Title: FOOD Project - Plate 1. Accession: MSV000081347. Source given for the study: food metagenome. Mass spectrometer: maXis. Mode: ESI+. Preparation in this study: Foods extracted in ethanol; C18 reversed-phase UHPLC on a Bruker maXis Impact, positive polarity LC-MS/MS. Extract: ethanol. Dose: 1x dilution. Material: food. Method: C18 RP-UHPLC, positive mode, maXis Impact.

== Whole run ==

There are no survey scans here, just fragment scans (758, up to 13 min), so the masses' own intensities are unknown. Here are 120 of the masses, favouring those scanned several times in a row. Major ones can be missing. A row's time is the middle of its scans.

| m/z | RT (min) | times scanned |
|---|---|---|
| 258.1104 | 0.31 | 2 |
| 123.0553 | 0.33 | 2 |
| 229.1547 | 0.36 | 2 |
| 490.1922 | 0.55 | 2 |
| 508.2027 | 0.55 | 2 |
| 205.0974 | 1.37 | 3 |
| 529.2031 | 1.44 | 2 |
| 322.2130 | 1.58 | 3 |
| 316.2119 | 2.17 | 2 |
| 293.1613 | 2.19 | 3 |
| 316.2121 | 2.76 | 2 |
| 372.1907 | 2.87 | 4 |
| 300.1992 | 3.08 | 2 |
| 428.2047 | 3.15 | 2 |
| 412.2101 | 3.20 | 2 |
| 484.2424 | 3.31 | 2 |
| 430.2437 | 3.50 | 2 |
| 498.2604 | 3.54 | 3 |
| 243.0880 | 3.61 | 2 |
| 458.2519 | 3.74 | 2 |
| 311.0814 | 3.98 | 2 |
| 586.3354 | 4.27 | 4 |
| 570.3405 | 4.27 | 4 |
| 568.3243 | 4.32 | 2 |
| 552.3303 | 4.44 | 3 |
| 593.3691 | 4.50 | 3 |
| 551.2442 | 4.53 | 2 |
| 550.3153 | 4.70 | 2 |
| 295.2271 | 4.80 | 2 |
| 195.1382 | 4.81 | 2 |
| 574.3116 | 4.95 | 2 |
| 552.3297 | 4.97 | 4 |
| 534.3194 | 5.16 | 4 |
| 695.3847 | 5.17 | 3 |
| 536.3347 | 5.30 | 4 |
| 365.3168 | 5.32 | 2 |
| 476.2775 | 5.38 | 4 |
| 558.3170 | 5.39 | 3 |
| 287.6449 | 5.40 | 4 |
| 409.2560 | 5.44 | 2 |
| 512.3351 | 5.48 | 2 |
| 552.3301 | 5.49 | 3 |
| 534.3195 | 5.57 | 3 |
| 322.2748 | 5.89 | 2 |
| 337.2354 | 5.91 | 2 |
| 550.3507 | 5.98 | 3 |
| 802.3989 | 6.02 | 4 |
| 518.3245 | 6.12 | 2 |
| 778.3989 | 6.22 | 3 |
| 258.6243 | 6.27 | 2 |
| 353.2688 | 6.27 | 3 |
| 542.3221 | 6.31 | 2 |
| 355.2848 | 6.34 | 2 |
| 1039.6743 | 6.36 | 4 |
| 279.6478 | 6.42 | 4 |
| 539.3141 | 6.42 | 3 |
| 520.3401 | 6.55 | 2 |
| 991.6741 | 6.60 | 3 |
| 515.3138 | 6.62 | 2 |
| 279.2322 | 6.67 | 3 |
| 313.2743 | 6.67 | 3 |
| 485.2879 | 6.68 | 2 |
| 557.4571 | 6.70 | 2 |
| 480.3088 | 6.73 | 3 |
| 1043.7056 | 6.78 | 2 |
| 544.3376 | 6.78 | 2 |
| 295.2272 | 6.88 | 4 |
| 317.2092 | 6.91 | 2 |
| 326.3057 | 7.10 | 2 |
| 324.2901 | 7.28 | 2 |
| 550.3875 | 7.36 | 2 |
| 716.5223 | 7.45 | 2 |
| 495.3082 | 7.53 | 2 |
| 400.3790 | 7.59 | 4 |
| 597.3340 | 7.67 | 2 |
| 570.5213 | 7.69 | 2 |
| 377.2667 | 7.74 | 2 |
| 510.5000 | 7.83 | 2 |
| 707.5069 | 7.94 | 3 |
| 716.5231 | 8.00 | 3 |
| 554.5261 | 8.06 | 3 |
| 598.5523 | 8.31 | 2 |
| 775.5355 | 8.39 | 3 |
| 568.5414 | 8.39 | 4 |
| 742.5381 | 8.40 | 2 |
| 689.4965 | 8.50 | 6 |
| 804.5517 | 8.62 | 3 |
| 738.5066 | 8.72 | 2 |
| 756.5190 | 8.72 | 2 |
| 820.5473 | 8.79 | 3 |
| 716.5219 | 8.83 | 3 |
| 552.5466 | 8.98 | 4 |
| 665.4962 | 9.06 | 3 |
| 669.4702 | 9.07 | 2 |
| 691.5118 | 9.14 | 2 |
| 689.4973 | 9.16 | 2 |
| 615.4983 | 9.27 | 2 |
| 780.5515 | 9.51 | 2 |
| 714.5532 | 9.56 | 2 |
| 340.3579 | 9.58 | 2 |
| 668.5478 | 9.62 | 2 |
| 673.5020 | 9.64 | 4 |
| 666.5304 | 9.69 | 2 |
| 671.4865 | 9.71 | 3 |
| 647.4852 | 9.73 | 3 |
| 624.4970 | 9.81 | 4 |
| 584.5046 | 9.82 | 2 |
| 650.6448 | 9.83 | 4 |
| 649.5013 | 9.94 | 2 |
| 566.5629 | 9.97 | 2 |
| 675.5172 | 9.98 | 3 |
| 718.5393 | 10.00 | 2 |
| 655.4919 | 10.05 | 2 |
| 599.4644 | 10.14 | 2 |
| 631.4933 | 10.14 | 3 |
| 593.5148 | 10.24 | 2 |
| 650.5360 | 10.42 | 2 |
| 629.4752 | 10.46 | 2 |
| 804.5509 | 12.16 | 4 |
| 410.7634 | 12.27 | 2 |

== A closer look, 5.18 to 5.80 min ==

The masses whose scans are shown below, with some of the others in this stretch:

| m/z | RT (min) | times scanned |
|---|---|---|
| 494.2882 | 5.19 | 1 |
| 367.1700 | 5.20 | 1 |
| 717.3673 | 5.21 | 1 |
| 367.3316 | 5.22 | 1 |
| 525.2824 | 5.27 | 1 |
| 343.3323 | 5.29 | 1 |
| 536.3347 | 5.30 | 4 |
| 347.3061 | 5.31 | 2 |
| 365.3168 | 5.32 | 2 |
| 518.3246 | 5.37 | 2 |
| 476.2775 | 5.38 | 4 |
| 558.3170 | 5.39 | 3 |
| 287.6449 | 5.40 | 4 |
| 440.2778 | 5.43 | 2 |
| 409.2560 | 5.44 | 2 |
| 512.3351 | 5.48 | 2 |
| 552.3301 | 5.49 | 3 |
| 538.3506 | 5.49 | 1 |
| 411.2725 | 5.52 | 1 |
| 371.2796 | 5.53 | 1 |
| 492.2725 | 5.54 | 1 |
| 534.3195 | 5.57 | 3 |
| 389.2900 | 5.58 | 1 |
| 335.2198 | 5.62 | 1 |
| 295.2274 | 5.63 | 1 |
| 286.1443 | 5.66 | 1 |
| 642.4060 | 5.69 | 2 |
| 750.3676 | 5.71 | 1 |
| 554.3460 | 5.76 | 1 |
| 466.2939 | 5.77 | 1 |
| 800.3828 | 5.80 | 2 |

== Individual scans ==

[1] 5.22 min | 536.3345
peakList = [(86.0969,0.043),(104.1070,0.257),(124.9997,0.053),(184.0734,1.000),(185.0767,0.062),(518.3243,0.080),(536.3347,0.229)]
Tentatively the lipid LPC 18:2;O (C26H50NO8P, [M+H]+). Estimated probability 0.94.
Annotated peaks:
536.3347 = precursor
518.3243 = C26H49NO7P+ (loss of H2O)
124.9997 = C2H6O4P+
104.1070 = C5H14NO+
86.0969 = C5H12N+

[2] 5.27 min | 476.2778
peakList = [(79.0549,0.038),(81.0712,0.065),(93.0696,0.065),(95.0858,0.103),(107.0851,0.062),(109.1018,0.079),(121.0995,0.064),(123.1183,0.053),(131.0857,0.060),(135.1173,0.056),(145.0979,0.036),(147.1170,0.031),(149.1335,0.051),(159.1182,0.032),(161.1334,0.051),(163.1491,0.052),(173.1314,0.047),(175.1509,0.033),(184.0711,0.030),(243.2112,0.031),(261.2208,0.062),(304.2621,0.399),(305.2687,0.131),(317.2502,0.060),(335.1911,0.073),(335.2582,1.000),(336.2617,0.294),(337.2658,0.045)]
Fragments are those of a lysophosphatidylethanolamine. Mass fits LPE 18:3, C23H42NO7P, as [M+H]+. The chain is known only by its carbons and double bonds.
Annotated peaks:
335.2582 = C21H35O3+ (loss of C2H8NO4P)
305.2687 = C17H37O4+ (loss of C6H6NO3P)
261.2208 = C18H29O+
163.1491 = C12H19+
161.1334 = C12H17+
149.1335 = C11H17+
135.1173 = C10H15+
131.0857 = C10H11+
109.1018 = C8H13+
107.0851 = C8H11+
95.0858 = C7H11+
93.0696 = C7H9+

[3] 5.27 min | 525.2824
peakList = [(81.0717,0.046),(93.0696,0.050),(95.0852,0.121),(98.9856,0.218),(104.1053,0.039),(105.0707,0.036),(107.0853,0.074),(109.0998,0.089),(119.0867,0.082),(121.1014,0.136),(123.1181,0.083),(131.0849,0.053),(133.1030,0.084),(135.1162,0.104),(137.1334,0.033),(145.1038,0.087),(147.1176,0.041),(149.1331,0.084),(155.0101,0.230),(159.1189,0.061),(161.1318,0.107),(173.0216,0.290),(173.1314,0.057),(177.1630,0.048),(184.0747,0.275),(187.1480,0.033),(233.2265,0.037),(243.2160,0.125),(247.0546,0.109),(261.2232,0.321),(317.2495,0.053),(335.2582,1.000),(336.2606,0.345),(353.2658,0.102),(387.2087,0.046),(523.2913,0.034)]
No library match. Formula: undetermined. By mass alone: 149.1331 C11H17+, 121.1014 C9H13+, 107.0853 C8H11+, 95.0852 C7H11+.

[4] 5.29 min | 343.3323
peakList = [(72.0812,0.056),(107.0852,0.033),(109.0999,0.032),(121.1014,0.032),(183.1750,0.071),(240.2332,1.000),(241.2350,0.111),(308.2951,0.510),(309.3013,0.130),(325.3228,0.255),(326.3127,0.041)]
C20H43N2O2+; most likely C20H42N2O2 as [M+H]+. No structure assigned. Estimated probability 0.95. Likely class: Fatty Acyls.
Structure candidates for C20H42N2O2 [M+H]+, most likely first:
CCCCCCCC(O)CCCCCCCC(=O)NCCCCN (in silico) 0.04
CCCCCCCCC(O)CCCCCCC(=O)NCCCCN (in silico) 0.03
CCCCCCCCCC(O)CCCCCC(=O)NCCCCN (in silico) 0.03
NCCCCNC(=O)CCCCCCCCCCCCCCCO (in silico) 0.03
none of these 0.87
Annotated peaks:
325.3228 = C20H41N2O+ (loss of H2O)
308.2951 = C20H38NO+ (loss of H2O + NH3)
240.2332 = C15H30NO+ (loss of C5H13NO)
183.1750 = C12H23O+ (loss of C8H20N2O)
72.0812 = C4H10N+

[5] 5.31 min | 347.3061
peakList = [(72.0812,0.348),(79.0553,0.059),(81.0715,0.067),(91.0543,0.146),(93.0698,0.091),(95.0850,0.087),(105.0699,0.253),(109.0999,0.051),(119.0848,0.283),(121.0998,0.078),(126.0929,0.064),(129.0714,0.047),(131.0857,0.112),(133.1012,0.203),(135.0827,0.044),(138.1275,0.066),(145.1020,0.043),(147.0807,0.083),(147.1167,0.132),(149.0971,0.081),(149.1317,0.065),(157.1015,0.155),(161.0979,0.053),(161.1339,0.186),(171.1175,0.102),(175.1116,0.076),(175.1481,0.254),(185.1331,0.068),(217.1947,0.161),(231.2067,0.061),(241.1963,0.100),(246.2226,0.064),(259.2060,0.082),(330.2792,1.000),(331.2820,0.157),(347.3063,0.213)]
Ion formula C22H39N2O+; adduct and structure open. Estimated probability 0.99.
Annotated peaks:
347.3063 = precursor
330.2792 = C22H36NO+ (loss of NH3)
259.2060 = C18H27O+ (loss of C4H12N2)
246.2226 = C17H28N+ (loss of C5H11NO)
217.1947 = C16H25+ (loss of C6H14N2O)
185.1331 = C14H17+
175.1481 = C13H19+ (loss of C9H20N2O)
175.1116 = C12H15O+ (loss of C10H24N2)
171.1175 = C13H15+
157.1015 = C12H13+
149.1317 = C11H17+ (loss of C11H22N2O)
149.0971 = C10H13O+ (loss of C12H26N2)
147.1167 = C11H15+
147.0807 = C10H11O+
145.1020 = C11H13+
138.1275 = C9H16N+
133.1012 = C10H13+
131.0857 = C10H11+
119.0848 = C9H11+
105.0699 = C8H9+
95.0850 = C7H11+
93.0698 = C7H9+
91.0543 = C7H7+
72.0812 = C4H10N+

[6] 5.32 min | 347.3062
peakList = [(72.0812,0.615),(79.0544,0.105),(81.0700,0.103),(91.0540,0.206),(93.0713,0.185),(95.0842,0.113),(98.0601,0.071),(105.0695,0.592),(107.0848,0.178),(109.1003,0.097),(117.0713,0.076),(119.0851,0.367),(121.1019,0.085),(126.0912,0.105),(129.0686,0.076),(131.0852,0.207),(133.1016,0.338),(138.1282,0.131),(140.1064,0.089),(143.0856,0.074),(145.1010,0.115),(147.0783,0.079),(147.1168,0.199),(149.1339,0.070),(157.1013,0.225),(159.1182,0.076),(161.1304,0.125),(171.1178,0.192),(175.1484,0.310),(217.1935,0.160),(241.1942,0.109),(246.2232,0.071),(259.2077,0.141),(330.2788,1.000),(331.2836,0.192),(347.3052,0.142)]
Ion formula C22H39N2O+; adduct and structure open. Estimated probability 0.99.
Annotated peaks:
347.3052 = precursor
330.2788 = C22H36NO+ (loss of NH3)
175.1484 = C13H19+ (loss of C9H20N2O)
171.1178 = C13H15+
157.1013 = C12H13+
147.1168 = C11H15+
145.1010 = C11H13+
143.0856 = C11H11+
140.1064 = C8H14NO+
138.1282 = C9H16N+
133.1016 = C10H13+
131.0852 = C10H11+
126.0912 = C7H12NO+
121.1019 = C9H13+
119.0851 = C9H11+
109.1003 = C8H13+
107.0848 = C8H11+
105.0695 = C8H9+
98.0601 = C5H8NO+
91.0540 = C7H7+
81.0700 = C6H9+
79.0544 = C6H7+
72.0812 = C4H10N+

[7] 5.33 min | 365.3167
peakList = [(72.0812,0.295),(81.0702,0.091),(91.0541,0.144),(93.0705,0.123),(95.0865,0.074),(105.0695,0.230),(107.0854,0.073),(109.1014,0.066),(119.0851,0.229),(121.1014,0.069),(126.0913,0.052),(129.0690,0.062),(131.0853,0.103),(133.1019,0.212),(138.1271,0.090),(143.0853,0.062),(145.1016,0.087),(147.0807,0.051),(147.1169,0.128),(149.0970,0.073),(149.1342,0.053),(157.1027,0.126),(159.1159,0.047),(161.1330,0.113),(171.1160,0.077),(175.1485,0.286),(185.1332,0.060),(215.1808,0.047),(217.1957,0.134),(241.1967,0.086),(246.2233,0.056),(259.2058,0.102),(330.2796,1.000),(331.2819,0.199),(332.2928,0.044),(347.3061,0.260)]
Tentatively the lipid FA 18:3;O amide of putrescine (C22H40N2O2, [M+H]+). Estimated probability 0.87.
Annotated peaks:
347.3061 = C22H39N2O+ (loss of H2O)
330.2796 = C22H36NO+ (loss of H2O + NH3)
217.1957 = C16H25+ (loss of C6H16N2O2)
185.1332 = C14H17+
175.1485 = C13H19+ (loss of C9H22N2O2)
171.1160 = C13H15+
161.1330 = C12H17+
149.0970 = C10H13O+
147.1169 = C11H15+
147.0807 = C10H11O+
145.1016 = C11H13+
143.0853 = C11H11+
138.1271 = C9H16N+
133.1019 = C10H13+
131.0853 = C10H11+
129.0690 = C10H9+
126.0913 = C7H12NO+
121.1014 = C9H13+
119.0851 = C9H11+
109.1014 = C8H13+
107.0854 = C8H11+
105.0695 = C8H9+
95.0865 = C7H11+
93.0705 = C7H9+
91.0541 = C7H7+
81.0702 = C6H9+
72.0812 = C4H10N+

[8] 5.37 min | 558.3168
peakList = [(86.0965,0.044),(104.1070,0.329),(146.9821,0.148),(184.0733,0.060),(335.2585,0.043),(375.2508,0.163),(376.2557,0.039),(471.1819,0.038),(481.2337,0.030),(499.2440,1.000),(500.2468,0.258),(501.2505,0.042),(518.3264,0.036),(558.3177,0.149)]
[M+Na]+ of PC 18:1, C26H50NO8P. Estimated probability 0.95.
Annotated peaks:
499.2440 = C23H41NaO8P+ (loss of C3H9N)
375.2508 = C21H36NaO4+ (loss of C5H14NO4P)
335.2585 = C21H35O3+
146.9821 = C2H5NaO4P+
104.1070 = C5H14NO+
86.0965 = C5H12N+

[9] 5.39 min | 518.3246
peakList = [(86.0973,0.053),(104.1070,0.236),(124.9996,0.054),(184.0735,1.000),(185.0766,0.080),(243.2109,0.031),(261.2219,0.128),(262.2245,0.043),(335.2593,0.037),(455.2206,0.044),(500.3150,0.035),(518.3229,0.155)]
Elutes with scan 8, and together they fit one molecule, C26H50NO8P, as [M+Na]+ there and [M+H-H2O]+ here. Without that clue: lysophosphatidylcholine; LPC 18:3; C26H48NO7P; [M+H]+. The chain is known only by its carbons and double bonds.
Annotated peaks:
518.3229 = precursor
261.2219 = C18H29O+
124.9996 = C2H6O4P+
104.1070 = C5H14NO+
86.0973 = C5H12N+

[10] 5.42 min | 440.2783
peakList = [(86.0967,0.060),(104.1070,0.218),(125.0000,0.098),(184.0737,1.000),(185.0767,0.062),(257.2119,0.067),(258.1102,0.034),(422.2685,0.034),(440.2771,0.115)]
lysophosphatidylcholine; LPC 12:0; C20H42NO7P; [M+H]+. Branching and the place of the chain on the backbone are not determined.
Annotated peaks:
440.2771 = precursor
257.2119 = C15H29O3+ (loss of C5H14NO4P)
125.0000 = C2H6O4P+
104.1070 = C5H14NO+
86.0967 = C5H12N+

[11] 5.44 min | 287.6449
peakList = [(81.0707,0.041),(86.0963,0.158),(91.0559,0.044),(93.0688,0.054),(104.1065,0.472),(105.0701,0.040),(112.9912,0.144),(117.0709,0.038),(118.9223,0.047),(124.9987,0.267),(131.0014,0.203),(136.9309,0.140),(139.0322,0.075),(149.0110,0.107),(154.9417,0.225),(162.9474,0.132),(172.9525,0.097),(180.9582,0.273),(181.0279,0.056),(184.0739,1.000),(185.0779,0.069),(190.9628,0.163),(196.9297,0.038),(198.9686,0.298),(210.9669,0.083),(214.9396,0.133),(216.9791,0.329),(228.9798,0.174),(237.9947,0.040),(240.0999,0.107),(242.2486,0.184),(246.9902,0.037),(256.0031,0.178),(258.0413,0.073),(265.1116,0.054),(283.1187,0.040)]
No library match. Formula: undetermined. By mass alone: 86.0963 C5H12N+.

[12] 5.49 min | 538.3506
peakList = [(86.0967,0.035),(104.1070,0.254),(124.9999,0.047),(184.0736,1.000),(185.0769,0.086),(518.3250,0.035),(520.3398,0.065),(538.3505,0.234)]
C26H53NO8P+; most likely C26H52NO8P as [M+H]+. No structure assigned. Estimated probability 0.98. Likely class: Glycerophospholipids.
Annotated peaks:
538.3505 = precursor
520.3398 = C26H51NO7P+ (loss of H2O)
124.9999 = C2H6O4P+
104.1070 = C5H14NO+

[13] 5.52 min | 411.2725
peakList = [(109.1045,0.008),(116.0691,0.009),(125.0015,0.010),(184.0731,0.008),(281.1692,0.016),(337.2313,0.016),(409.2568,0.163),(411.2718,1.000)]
Ion formula C21H40NaO6+; adduct and structure open. This ion alone may not settle the call.

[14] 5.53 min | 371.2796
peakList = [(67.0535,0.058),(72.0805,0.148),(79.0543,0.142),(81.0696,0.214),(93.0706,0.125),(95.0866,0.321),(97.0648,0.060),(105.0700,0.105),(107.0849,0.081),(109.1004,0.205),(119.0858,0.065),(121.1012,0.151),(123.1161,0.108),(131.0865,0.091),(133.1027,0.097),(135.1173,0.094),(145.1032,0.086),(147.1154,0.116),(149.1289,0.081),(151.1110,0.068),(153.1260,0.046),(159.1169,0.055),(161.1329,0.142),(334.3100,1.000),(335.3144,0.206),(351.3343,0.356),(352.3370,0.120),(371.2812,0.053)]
Ion formula C21H39O5+; adduct and structure open. This ion alone may not settle the call. Some main peaks are unassigned, so the spectrum may be mixed.

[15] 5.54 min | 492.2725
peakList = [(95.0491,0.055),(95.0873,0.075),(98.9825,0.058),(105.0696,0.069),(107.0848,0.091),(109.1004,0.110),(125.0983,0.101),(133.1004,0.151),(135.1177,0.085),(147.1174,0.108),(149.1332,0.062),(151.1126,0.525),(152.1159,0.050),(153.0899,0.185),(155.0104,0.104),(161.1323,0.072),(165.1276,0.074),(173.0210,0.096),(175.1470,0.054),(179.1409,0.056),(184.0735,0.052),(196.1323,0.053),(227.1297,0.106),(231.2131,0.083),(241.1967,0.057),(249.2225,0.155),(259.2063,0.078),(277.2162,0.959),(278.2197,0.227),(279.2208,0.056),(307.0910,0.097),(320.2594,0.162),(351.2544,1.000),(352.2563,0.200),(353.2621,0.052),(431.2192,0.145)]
Best ion formula, uncertain: C23H43NO8P+. Estimated probability 0.89. Likely class: Glycerophospholipids.
Annotated peaks:
431.2192 = C21H36O7P+ (loss of C2H7NO)
351.2544 = C21H35O4+ (loss of C2H8NO4P)
320.2594 = C20H34NO2+ (loss of C3H9O6P)
277.2162 = C18H29O2+
259.2063 = C18H27O+
227.1297 = C15H17NO+•
196.1323 = C11H18NO2+
173.0210 = C3H10O6P+
165.1276 = C11H17O+
161.1323 = C12H17+
155.0104 = C3H8O5P+
151.1126 = C10H15O+
149.1332 = C11H17+
147.1174 = C11H15+
135.1177 = C10H15+
133.1004 = C10H13+
109.1004 = C8H13+
107.0848 = C8H11+
105.0696 = C8H9+
95.0491 = C6H7O+

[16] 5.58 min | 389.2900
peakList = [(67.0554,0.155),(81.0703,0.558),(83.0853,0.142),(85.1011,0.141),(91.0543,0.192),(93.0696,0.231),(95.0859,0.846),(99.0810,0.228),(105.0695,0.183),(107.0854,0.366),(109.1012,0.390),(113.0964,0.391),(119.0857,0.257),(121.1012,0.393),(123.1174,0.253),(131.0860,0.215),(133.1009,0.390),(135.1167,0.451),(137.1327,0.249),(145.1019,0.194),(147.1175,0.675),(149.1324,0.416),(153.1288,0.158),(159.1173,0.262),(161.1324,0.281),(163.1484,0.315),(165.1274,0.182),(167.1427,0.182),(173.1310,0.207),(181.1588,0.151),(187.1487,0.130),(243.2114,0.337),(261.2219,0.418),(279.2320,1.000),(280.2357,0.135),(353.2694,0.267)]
C21H41O6+; most likely C21H40O6 as [M+H]+. No structure assigned. Estimated probability 0.98.
Annotated peaks:
353.2694 = C21H37O4+ (loss of 2 H2O)
279.2320 = C18H31O2+
261.2219 = C18H29O+
243.2114 = C18H27+
187.1487 = C14H19+
181.1588 = C12H21O+
167.1427 = C11H19O+
165.1274 = C11H17O+
163.1484 = C12H19+
161.1324 = C12H17+
159.1173 = C12H15+
149.1324 = C11H17+
147.1175 = C11H15+
145.1019 = C11H13+
137.1327 = C10H17+
135.1167 = C10H15+
133.1009 = C10H13+
131.0860 = C10H11+
123.1174 = C9H15+
121.1012 = C9H13+
119.0857 = C9H11+
113.0964 = C7H13O+
109.1012 = C8H13+
107.0854 = C8H11+
105.0695 = C8H9+
99.0810 = C6H11O+
95.0859 = C7H11+
93.0696 = C7H9+
91.0543 = C7H7+
85.1011 = C6H13+
83.0853 = C6H11+
81.0703 = C6H9+

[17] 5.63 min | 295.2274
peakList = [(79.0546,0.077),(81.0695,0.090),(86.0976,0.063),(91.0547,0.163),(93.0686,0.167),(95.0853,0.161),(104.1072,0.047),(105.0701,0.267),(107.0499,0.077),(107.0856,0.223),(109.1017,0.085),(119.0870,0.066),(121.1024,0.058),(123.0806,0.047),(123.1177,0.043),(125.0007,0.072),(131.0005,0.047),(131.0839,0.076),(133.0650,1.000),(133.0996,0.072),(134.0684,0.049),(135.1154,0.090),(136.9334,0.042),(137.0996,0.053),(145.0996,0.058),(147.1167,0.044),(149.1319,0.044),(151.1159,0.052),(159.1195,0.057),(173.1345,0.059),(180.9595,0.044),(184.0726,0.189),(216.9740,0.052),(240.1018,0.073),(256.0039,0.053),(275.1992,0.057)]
Ion formula C18H31O3+; adduct and structure open. Estimated probability 0.98.
Annotated peaks:
149.1319 = C11H17+ (loss of C7H14O3)
147.1167 = C11H15+ (loss of C7H16O3)
133.0650 = C9H9O+
123.1177 = C9H15+ (loss of C9H16O3)
123.0806 = C8H11O+ (loss of C10H20O2)
109.1017 = C8H13+ (loss of C10H18O3)
107.0856 = C8H11+ (loss of C10H20O3)
107.0499 = C7H7O+ (loss of C11H24O2)
105.0701 = C8H9+ (loss of C10H22O3)
95.0853 = C7H11+
91.0547 = C7H7+
81.0695 = C6H9+
79.0546 = C6H7+

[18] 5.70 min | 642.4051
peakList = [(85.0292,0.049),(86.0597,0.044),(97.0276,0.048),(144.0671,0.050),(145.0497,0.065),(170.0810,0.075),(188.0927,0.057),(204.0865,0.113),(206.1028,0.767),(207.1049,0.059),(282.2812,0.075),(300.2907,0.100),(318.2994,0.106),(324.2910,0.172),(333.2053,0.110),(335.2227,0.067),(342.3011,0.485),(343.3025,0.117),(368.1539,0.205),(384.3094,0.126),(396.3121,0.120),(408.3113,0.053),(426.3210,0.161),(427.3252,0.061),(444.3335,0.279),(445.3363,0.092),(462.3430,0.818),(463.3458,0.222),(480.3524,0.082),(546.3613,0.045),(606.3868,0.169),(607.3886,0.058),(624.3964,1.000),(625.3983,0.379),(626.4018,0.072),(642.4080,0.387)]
C30H60NO13+; most likely C30H59NO13 as [M+H]+. No structure assigned. Estimated probability 0.73.
Structure candidates for C30H59NO13 [M+H]+, most likely first:
CCCCCCCCCCCCCCC(O)C(O)C(N)C(O)C1OC(CO)C(OC2OC(CO)C(O)C(O)C2O)C(O)C1O 0.14
CCCCCCCCCCCCCCCC(O)C(N)C(O)C1(CO)OC(OC2C(CO)OC(O)C(O)C2O)C(O)C(O)C1O 0.08
CCCCCCCCCCCCCCC(O)C(O)C(CO)NCC1(O)OCC(O)C(OC2OC(CO)C(O)C(O)C2O)C1O 0.06
none of these 0.72
Annotated peaks:
642.4080 = precursor
624.3964 = C30H58NO12+ (loss of H2O)
606.3868 = C30H56NO11+ (loss of 2 H2O)
480.3524 = C24H50NO8+ (loss of C6H10O5)
462.3430 = C24H48NO7+ (loss of C6H12O6)
444.3335 = C24H46NO6+ (loss of C6H14O7)
342.3011 = C20H40NO3+
335.2227 = C20H31O4+
333.2053 = C20H29O4+
324.2910 = C20H38NO2+
318.2994 = C18H40NO3+
300.2907 = C18H38NO2+
206.1028 = C8H16NO5+
204.0865 = C8H14NO5+
188.0927 = C8H14NO4+
170.0810 = C8H12NO3+
145.0497 = C6H9O4+
97.0276 = C5H5O2+
86.0597 = C4H8NO+
85.0292 = C4H5O2+

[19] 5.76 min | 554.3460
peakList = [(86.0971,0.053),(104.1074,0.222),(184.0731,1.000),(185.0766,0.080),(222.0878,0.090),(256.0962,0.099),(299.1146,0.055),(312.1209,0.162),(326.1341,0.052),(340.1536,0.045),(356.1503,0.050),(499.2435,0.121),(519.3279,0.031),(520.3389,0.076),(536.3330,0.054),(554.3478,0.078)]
C26H53NO9P+; most likely C26H52NO9P as [M+H]+. No structure assigned. Estimated probability 0.95. Likely class: Glycerophospholipids.
Structure candidates for C26H52NO9P [M+H]+, most likely first:
CC(=O)OC(COCCCCCCCCCCCCCCCC(=O)O)COP(=O)([O-])OCC[N+](C)(C)C 0.24
CCCCCCCCC1OC1CCCCCCCC(=O)OCC(COP(=O)([O-])OCC[N+](C)(C)C)OO (in silico) 0.05
none of these 0.71
Annotated peaks:
554.3478 = precursor
536.3330 = C26H51NO8P+ (loss of H2O)
312.1209 = C11H23NO7P+
256.0962 = C15H14NO3+
104.1074 = C5H14NO+
86.0971 = C5H12N+

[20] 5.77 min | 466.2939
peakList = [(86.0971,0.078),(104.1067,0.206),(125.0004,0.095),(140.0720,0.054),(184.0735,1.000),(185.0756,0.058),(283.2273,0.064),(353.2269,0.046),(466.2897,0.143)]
lysophosphatidylcholine; LPC 14:1; C22H44NO7P; [M+H]+.
Annotated peaks:
466.2897 = precursor
283.2273 = C17H31O3+ (loss of C5H14NO4P)
125.0004 = C2H6O4P+
104.1067 = C5H14NO+
86.0971 = C5H12N+

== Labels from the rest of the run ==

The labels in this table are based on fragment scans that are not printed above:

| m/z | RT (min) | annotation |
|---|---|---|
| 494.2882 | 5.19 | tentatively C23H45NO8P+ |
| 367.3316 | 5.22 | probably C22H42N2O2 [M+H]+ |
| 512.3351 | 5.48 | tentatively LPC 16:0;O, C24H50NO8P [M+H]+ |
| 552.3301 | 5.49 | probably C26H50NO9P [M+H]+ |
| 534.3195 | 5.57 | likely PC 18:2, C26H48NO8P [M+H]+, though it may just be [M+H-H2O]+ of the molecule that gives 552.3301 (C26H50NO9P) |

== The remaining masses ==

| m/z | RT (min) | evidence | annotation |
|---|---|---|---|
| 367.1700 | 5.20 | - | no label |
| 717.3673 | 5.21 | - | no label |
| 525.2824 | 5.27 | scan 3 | no label |
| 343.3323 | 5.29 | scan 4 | probably C20H42N2O2 [M+H]+ |
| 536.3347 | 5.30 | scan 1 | tentatively LPC 18:2;O, C26H50NO8P [M+H]+ |
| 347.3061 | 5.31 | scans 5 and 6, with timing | probably [M+H-H2O]+ of the molecule that gives 365.3168 (tentatively FA 18:3;O amide of putrescine) |
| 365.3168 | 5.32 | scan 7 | tentatively FA 18:3;O amide of putrescine, C22H40N2O2 [M+H]+ |
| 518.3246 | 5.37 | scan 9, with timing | LPC 18:3, C26H48NO7P [M+H]+, though it may just be [M+H-H2O]+ of the molecule that gives 558.3170 (PC 18:1) |
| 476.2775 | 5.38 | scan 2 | LPE 18:3, C23H42NO7P [M+H]+ |
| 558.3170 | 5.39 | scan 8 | PC 18:1, C26H50NO8P [M+Na]+ |
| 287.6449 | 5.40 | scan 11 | no label |
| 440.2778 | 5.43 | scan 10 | LPC 12:0, C20H42NO7P [M+H]+ |
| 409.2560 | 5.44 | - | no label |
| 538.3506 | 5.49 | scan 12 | probably C26H52NO8P [M+H]+ |
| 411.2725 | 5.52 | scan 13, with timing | probably [M+Na]+ of the molecule that gives 389.2900 (C21H40O6) |
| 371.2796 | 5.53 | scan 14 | probably C21H39O5+ (the spectrum may be mixed) |
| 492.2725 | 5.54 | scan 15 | tentatively C23H43NO8P+ |
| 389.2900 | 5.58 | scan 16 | probably C21H40O6 [M+H]+ |
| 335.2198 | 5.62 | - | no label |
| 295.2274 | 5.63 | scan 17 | C18H31O3+ |
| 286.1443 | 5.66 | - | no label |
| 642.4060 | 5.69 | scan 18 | probably C30H59NO13 [M+H]+ |
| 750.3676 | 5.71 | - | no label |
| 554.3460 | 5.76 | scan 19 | probably C26H52NO9P [M+H]+ |
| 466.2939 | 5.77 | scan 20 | LPC 14:1, C22H44NO7P [M+H]+ |
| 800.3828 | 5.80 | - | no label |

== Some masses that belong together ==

- At 5.32 min, 2 masses probably come from one molecule, tentatively FA 18:3;O amide of putrescine (C22H40N2O2): 365.3168 [M+H]+ and 347.3061 [M+H-H2O]+.
- At 5.58 min, 2 masses probably come from one molecule, C21H40O6: 389.2900 [M+H]+ and 411.2725 [M+Na]+.